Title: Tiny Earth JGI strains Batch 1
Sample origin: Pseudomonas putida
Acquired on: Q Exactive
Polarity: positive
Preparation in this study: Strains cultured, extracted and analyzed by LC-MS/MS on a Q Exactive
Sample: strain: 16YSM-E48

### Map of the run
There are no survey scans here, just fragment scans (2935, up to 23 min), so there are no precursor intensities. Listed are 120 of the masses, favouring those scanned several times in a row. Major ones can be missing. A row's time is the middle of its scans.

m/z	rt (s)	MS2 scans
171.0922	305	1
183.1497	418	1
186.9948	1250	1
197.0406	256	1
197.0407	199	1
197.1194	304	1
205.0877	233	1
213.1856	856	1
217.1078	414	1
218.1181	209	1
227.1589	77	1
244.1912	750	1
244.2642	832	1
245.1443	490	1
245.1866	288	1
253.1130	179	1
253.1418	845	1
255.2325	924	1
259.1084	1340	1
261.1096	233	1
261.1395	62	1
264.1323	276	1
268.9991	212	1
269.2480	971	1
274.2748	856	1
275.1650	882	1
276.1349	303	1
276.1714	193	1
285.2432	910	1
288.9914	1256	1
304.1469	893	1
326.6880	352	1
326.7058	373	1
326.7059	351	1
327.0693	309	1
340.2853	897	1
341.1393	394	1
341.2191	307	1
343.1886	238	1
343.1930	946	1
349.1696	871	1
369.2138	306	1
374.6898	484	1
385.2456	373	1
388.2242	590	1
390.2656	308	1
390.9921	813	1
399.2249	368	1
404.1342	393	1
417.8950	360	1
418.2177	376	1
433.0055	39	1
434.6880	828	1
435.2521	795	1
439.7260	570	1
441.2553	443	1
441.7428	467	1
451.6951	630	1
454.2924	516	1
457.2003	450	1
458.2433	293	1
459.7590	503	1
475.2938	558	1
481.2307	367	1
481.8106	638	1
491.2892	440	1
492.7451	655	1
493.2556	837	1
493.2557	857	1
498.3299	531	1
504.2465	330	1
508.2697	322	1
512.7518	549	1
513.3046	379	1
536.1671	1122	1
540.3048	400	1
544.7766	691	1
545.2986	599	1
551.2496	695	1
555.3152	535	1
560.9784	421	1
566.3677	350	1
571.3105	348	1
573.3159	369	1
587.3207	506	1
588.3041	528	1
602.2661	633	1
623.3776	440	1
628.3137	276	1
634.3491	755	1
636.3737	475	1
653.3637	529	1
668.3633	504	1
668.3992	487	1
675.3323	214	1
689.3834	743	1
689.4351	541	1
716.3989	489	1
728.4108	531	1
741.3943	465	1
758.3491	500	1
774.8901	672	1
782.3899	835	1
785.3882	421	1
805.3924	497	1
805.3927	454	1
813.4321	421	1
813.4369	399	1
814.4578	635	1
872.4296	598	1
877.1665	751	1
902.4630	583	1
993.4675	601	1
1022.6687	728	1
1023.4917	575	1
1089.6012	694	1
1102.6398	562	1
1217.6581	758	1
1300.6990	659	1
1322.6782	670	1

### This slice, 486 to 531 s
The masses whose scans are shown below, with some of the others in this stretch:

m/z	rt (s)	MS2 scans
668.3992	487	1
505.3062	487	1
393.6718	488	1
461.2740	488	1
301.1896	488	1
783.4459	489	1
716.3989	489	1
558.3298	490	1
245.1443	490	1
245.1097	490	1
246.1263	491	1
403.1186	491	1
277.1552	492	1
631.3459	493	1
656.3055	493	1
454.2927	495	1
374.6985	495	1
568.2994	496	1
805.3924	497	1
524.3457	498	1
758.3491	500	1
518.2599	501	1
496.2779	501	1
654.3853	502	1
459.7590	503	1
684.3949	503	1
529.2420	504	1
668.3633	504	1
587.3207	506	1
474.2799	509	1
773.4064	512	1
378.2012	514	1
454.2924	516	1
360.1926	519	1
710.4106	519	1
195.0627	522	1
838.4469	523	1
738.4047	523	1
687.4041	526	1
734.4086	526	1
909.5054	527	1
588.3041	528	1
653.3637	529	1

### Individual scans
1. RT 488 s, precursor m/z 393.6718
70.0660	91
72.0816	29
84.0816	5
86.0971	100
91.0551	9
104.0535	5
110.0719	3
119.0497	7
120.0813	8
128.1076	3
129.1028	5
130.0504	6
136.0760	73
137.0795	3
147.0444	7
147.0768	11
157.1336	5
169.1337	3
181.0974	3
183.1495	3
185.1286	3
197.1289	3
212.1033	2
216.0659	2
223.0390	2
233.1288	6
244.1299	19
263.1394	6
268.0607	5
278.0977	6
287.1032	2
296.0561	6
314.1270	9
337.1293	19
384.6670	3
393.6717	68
Fragments with one fitting formula: 147.0768 C5H11N2O3+, 136.0760 C8H10NO+, 130.0504 C5H8NO3+, 129.1028 C6H13N2O+, 120.0813 C8H10N+, 86.0971 C5H12N+, 84.0816 C5H10N+. Often a marker: 136.0760 (tyrosine immonium), 86.0971 (leucine or isoleucine immonium); isomers are possible.

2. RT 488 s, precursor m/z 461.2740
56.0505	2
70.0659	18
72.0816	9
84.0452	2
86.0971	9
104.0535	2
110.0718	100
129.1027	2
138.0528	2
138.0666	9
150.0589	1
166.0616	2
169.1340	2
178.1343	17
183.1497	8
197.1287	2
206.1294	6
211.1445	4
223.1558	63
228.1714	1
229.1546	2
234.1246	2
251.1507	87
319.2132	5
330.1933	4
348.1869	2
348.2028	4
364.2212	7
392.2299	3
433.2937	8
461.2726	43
Ion formula probably C22H38N4NaO5+. This scan alone may not settle the call. (p = 0.74).
Assigned peaks: m/z 461.2726 C22H38N4NaO5+ precursor; m/z 364.2212 C17H31N3NaO4+ loss of C5H7NO; m/z 251.1507 C12H19N4O2+; m/z 223.1558 C11H19N4O+; m/z 206.1294 C11H16N3O+; m/z 183.1497 C10H19N2O+; m/z 178.1343 C10H16N3+; m/z 138.0666 C6H8N3O+; m/z 110.0718 C5H8N3+; m/z 86.0971 C5H12N+; m/z 72.0816 C4H10N+; m/z 70.0659 C4H8N+

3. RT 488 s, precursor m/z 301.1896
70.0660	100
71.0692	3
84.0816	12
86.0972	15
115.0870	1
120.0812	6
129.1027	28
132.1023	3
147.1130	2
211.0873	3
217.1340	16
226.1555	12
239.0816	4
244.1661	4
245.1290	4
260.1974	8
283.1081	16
Fragments with one fitting formula: 129.1027 C6H13N2O+, 120.0812 C8H10N+, 86.0972 C5H12N+, 84.0816 C5H10N+.

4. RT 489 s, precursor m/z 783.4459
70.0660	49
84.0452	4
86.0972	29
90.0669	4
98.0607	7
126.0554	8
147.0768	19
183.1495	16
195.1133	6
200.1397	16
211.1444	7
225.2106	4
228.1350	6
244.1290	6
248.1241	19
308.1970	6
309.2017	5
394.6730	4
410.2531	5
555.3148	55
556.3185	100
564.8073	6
Tentatively CCC(C)C(NC(=O)C(N)CC(N)=O)C(=O)N1CCCC1C(=O)N1CCCC1C(=O)NC(CC(C)C)C(=O)NC(C(=O)NC(CCC(N)=O)C(=O)O)C(C)O or a related isomer (C35H59N9O11, [M+H]+). (p = 0.51) Likely class: Polypeptides. The selected precursor is its M+1 isotope peak.

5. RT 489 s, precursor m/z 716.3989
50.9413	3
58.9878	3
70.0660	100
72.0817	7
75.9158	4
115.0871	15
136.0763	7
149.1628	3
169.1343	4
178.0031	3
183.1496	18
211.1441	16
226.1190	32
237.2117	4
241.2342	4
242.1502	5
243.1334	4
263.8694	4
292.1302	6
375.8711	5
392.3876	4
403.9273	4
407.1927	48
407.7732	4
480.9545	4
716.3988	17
C35H54N7O9+; most likely C35H53N7O9 as [M+H]+. No structure assigned. This scan alone may not settle the call. (p = 0.85).
Assigned peaks: m/z 716.3988 C35H54N7O9+ precursor; m/z 407.1927 C17H25N7O5+•; m/z 292.1302 C14H18N3O4+; m/z 242.1502 C11H20N3O3+; m/z 226.1190 C10H16N3O3+; m/z 211.1441 C11H19N2O2+; m/z 183.1496 C10H19N2O+; m/z 169.1343 C9H17N2O+; m/z 136.0763 C8H10NO+; m/z 115.0871 C5H11N2O+; m/z 72.0817 C4H10N+; m/z 70.0660 C4H8N+

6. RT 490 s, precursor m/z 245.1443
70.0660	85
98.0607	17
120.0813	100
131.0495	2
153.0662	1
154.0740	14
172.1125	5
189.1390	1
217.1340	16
Fragments with one fitting formula: 98.0607 C5H8NO+.

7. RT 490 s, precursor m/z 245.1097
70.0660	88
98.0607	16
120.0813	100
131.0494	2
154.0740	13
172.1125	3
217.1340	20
Fragments with one fitting formula: 120.0813 C8H10N+. Often a marker: 120.0813 (phenylalanine immonium); isomers are possible.

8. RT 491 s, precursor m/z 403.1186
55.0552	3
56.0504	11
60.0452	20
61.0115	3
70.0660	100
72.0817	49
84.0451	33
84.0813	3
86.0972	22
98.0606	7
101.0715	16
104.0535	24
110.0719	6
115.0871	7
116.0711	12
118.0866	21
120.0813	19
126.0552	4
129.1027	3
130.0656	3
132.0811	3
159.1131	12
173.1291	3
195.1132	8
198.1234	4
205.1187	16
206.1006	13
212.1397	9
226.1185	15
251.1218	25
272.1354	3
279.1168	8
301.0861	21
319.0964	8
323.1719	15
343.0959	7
Fragments with one fitting formula: 159.1131 C7H15N2O2+, 120.0813 C8H10N+, 118.0866 C5H12NO2+, 116.0711 C5H10NO2+, 115.0871 C5H11N2O+, 110.0719 C5H8N3+, 101.0715 C4H9N2O+, 98.0606 C5H8NO+, 86.0972 C5H12N+, 84.0451 C4H6NO+. Often a marker: 120.0813 (phenylalanine immonium), 86.0972 (leucine or isoleucine immonium), 84.0451 (glutamate or glutamine fragment); isomers are possible.

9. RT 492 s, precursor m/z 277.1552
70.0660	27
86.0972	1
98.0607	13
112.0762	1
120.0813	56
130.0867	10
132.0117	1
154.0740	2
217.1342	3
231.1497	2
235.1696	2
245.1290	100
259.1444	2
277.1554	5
C15H21N2O3+; most likely C15H20N2O3 as [M+H]+. No structure assigned. (p = 0.86). Likely class: Carboxylic acids and derivatives.
Assigned peaks: m/z 277.1554 C15H21N2O3+ precursor; m/z 245.1290 C14H17N2O2+ loss of CH4O; m/z 130.0867 C6H12NO2+; m/z 120.0813 C8H10N+; m/z 98.0607 C5H8NO+; m/z 70.0660 C4H8N+

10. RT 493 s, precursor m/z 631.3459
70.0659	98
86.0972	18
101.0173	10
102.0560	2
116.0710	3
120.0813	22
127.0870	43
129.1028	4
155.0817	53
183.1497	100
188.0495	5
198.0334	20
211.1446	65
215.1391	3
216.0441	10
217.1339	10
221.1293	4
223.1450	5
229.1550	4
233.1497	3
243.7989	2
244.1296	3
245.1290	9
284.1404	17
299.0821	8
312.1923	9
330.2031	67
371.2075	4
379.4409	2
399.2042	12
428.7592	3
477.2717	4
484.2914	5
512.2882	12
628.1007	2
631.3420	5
C31H47N6O8+; most likely C31H46N6O8 as [M+H]+. No structure assigned. (p = 0.96). Likely class: Polypeptides.
Assigned peaks: m/z 631.3420 C31H47N6O8+ precursor; m/z 512.2882 C27H38N5O5+; m/z 484.2914 C25H42NO8+; m/z 399.2042 C21H27N4O4+; m/z 371.2075 C19H31O7+; m/z 330.2031 C15H28N3O5+; m/z 312.1923 C15H26N3O4+; m/z 299.0821 C19H11N2O2+; m/z 284.1404 C16H18N3O2+; m/z 245.1290 C14H17N2O2+; m/z 223.1450 C12H19N2O2+; m/z 217.1339 C13H17N2O+; m/z 211.1446 C11H19N2O2+; m/z 183.1497 C10H19N2O+; m/z 155.0817 C7H11N2O2+; m/z 127.0870 C6H11N2O+; m/z 120.0813 C8H10N+; m/z 86.0972 C5H12N+; m/z 70.0659 C4H8N+

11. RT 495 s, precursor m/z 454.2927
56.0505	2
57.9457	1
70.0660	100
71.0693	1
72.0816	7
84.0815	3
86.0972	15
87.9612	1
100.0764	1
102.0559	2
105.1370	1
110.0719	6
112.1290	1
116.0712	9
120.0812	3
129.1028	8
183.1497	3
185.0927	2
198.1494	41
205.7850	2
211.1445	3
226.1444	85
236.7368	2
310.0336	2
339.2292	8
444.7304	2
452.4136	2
C23H40N3O6+; most likely C23H39N3O6 as [M+H]+. No structure assigned. (p = 0.96).
Assigned peaks: m/z 339.2292 C18H31N2O4+; m/z 226.1444 C12H20NO3+; m/z 198.1494 C11H20NO2+; m/z 129.1028 C6H13N2O+; m/z 116.0712 C5H10NO2+; m/z 110.0719 C5H8N3+; m/z 86.0972 C5H12N+; m/z 72.0816 C4H10N+; m/z 70.0660 C4H8N+

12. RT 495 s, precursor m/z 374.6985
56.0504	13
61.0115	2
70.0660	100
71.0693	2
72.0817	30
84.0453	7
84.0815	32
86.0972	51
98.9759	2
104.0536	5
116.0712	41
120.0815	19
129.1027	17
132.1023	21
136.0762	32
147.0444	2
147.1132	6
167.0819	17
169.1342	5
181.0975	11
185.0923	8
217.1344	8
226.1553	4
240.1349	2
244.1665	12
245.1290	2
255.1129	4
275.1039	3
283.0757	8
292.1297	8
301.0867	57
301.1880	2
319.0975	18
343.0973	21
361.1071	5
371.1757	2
Fragments with one fitting formula: 167.0819 C8H11N2O2+, 147.1132 C6H15N2O2+, 136.0762 C8H10NO+, 132.1023 C6H14NO2+, 129.1027 C6H13N2O+, 120.0815 C8H10N+, 116.0712 C5H10NO2+, 86.0972 C5H12N+, 84.0815 C5H10N+. Often a marker: 136.0762 (tyrosine immonium), 120.0815 (phenylalanine immonium), 86.0972 (leucine or isoleucine immonium); isomers are possible.

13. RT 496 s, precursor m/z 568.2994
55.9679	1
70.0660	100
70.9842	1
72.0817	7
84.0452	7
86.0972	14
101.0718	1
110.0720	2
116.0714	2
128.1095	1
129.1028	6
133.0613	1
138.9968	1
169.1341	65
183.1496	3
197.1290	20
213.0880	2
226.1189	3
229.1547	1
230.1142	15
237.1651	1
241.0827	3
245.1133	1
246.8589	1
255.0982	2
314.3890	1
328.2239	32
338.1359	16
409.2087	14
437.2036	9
C26H42N5O9+; most likely C26H41N5O9 as [M+H]+. No structure assigned. (p = 0.98).
Assigned peaks: m/z 437.2036 C20H29N4O7+; m/z 409.2087 C19H29N4O6+; m/z 338.1359 C15H20N3O6+; m/z 328.2239 C16H30N3O4+; m/z 230.1142 C9H16N3O4+; m/z 197.1290 C10H17N2O2+; m/z 169.1341 C9H17N2O+; m/z 129.1028 C6H13N2O+; m/z 86.0972 C5H12N+; m/z 84.0452 C4H6NO+; m/z 72.0817 C4H10N+; m/z 70.0660 C4H8N+
Structure candidates for C26H41N5O9 [M+H]+, most likely first: 0.12 CC(C)CC(NC(=O)C(NC(=O)C1CCCN1C(=O)C(CCC(=O)O)NC(=O)C1CCC(=O)N1)C(C)C)C(=O)O (in silico); 0.88 none of these

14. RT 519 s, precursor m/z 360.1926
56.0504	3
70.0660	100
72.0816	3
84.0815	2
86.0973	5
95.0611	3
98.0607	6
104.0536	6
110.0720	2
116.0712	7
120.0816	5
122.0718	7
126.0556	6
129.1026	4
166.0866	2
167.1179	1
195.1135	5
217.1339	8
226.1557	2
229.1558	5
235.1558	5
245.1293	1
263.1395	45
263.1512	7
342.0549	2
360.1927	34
Tentatively Pro-Pro-Phe, O=C(O)C(Cc1ccccc1)NC(=O)C1CCCN1C(=O)C1CCCN1 or a related isomer (C19H25N3O4, [M+H]+). (p = 0.68). Likely class: Polypeptides. This scan alone may not settle the call.
Assigned peaks: m/z 360.1927 C19H26N3O4+ precursor; m/z 263.1395 C14H19N2O3+ loss of C5H7NO; m/z 229.1558 C11H21N2O3+; m/z 217.1339 C13H17N2O+; m/z 195.1135 C10H15N2O2+; m/z 126.0556 C6H8NO2+; m/z 122.0718 C6H8N3+; m/z 120.0816 C8H10N+; m/z 116.0712 C5H10NO2+; m/z 98.0607 C5H8NO+; m/z 86.0973 C5H12N+; m/z 70.0660 C4H8N+

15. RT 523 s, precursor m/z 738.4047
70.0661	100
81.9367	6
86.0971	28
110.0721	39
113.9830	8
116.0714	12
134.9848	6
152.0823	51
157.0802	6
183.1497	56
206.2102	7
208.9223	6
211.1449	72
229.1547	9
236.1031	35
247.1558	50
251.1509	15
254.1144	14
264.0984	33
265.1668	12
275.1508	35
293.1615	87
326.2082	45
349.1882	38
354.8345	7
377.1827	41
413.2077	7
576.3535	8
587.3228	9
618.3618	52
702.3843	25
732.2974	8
C34H56N7O11+; most likely C34H55N7O11 as [M+H]+. No structure assigned. (p = 0.73).
Assigned peaks: m/z 702.3843 C34H52N7O9+ loss of 2 H2O; m/z 576.3535 C28H46N7O6+; m/z 413.2077 C23H29N2O5+; m/z 349.1882 C17H25N4O4+; m/z 326.2082 C16H28N3O4+; m/z 265.1668 C13H21N4O2+; m/z 264.0984 C12H14N3O4+; m/z 254.1144 C11H16N3O4+; m/z 251.1509 C12H19N4O2+; m/z 236.1031 C11H14N3O3+; m/z 229.1547 C11H21N2O3+; m/z 211.1449 C11H19N2O2+; m/z 206.2102 C7H24N7+; m/z 183.1497 C10H19N2O+; m/z 152.0823 C7H10N3O+; m/z 116.0714 C5H10NO2+; m/z 113.9830 C3NO4+; m/z 110.0721 C5H8N3+; m/z 86.0971 C5H12N+; m/z 70.0661 C4H8N+
Structure candidates for C34H55N7O11 [M+H]+, most likely first: 0.13 CC(C)CC(NC(=O)C1CCCN1C(=O)C(CC(C)C)NC(=O)C(Cc1cnc[nH]1)NCC(=O)C(O)C(O)C(O)CO)C(=O)N1CCCC1C(=O)O (in silico); 0.87 none of these

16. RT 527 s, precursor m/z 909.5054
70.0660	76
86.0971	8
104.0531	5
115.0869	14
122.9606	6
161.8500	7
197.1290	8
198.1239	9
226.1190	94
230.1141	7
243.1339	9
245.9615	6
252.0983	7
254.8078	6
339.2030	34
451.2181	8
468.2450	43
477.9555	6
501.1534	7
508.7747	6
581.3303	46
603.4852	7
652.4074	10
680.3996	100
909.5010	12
Fragments with one fitting formula: 115.0869 C5H11N2O+, 86.0971 C5H12N+.

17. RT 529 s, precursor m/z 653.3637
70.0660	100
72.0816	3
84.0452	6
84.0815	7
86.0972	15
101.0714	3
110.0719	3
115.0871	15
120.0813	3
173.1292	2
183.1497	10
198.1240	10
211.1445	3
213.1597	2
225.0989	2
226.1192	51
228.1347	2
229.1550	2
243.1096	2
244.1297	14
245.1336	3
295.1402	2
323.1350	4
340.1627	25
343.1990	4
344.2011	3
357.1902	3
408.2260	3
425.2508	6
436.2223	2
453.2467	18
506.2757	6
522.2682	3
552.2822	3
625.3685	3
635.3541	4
C29H49N8O9+; most likely C29H48N8O9 as [M+H]+. No structure assigned. (p = 0.86).
Assigned peaks: m/z 453.2467 C20H33N6O6+; m/z 425.2508 C18H37N2O9+; m/z 340.1627 C14H22N5O5+; m/z 244.1297 C10H18N3O4+; m/z 226.1192 C10H16N3O3+; m/z 198.1240 C9H16N3O2+; m/z 183.1497 C10H19N2O+; m/z 115.0871 C5H11N2O+; m/z 86.0972 C5H12N+; m/z 84.0815 C5H10N+; m/z 84.0452 C4H6NO+; m/z 70.0660 C4H8N+

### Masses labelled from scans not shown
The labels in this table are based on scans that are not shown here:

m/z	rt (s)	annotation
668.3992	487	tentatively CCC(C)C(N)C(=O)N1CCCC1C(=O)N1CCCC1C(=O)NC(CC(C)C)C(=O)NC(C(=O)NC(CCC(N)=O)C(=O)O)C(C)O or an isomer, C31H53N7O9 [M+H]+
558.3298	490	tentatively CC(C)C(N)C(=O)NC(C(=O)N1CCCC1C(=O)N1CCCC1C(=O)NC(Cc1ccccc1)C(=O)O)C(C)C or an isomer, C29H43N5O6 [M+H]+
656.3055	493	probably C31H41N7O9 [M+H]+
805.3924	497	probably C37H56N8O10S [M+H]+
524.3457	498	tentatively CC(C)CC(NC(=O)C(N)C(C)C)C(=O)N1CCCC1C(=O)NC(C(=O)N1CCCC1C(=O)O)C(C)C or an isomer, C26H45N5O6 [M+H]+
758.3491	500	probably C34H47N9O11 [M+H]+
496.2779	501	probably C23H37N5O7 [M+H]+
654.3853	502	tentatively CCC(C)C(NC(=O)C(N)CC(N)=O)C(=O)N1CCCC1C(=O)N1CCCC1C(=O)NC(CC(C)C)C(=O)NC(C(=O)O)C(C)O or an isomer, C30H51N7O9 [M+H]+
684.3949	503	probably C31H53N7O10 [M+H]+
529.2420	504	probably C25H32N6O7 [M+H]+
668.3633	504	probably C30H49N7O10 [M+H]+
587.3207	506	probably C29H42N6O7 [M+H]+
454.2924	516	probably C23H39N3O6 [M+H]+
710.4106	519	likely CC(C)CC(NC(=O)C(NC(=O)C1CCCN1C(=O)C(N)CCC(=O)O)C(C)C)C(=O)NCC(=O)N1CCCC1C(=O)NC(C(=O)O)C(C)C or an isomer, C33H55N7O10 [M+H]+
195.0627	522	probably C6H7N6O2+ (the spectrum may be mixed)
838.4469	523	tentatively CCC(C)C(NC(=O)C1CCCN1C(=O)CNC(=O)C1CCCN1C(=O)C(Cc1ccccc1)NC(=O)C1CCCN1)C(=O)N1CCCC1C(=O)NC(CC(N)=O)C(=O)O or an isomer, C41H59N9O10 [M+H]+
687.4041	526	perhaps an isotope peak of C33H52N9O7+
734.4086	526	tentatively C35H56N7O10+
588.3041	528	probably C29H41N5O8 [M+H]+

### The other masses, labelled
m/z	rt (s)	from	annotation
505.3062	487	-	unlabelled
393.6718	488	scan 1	unlabelled
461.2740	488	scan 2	tentatively C22H38N4NaO5+
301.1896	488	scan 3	unlabelled
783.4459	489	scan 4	perhaps an isotope peak of C35H60N9O11+
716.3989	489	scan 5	probably C35H53N7O9 [M+H]+
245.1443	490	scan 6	unlabelled
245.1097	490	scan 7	unlabelled
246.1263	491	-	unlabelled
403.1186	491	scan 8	unlabelled
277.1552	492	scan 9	probably C15H20N2O3 [M+H]+
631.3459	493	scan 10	probably C31H46N6O8 [M+H]+
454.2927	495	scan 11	probably C23H39N3O6 [M+H]+
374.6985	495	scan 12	unlabelled
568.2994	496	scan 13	probably C26H41N5O9 [M+H]+
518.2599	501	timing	probably [M+Na]+ of the molecule that gives 496.2779 (C23H37N5O7)
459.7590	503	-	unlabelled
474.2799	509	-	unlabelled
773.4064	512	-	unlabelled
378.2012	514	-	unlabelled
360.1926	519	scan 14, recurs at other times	tentatively Pro-Pro-Phe or an isomer, C19H25N3O4 [M+H]+ (perhaps background, or a peak's tail)
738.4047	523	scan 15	probably C34H55N7O11 [M+H]+
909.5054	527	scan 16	unlabelled
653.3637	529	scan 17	probably C29H48N8O9 [M+H]+

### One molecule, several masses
- At 501 s, 2 masses probably come from one molecule, C23H37N5O7: 496.2779 [M+H]+ and 518.2599 [M+Na]+.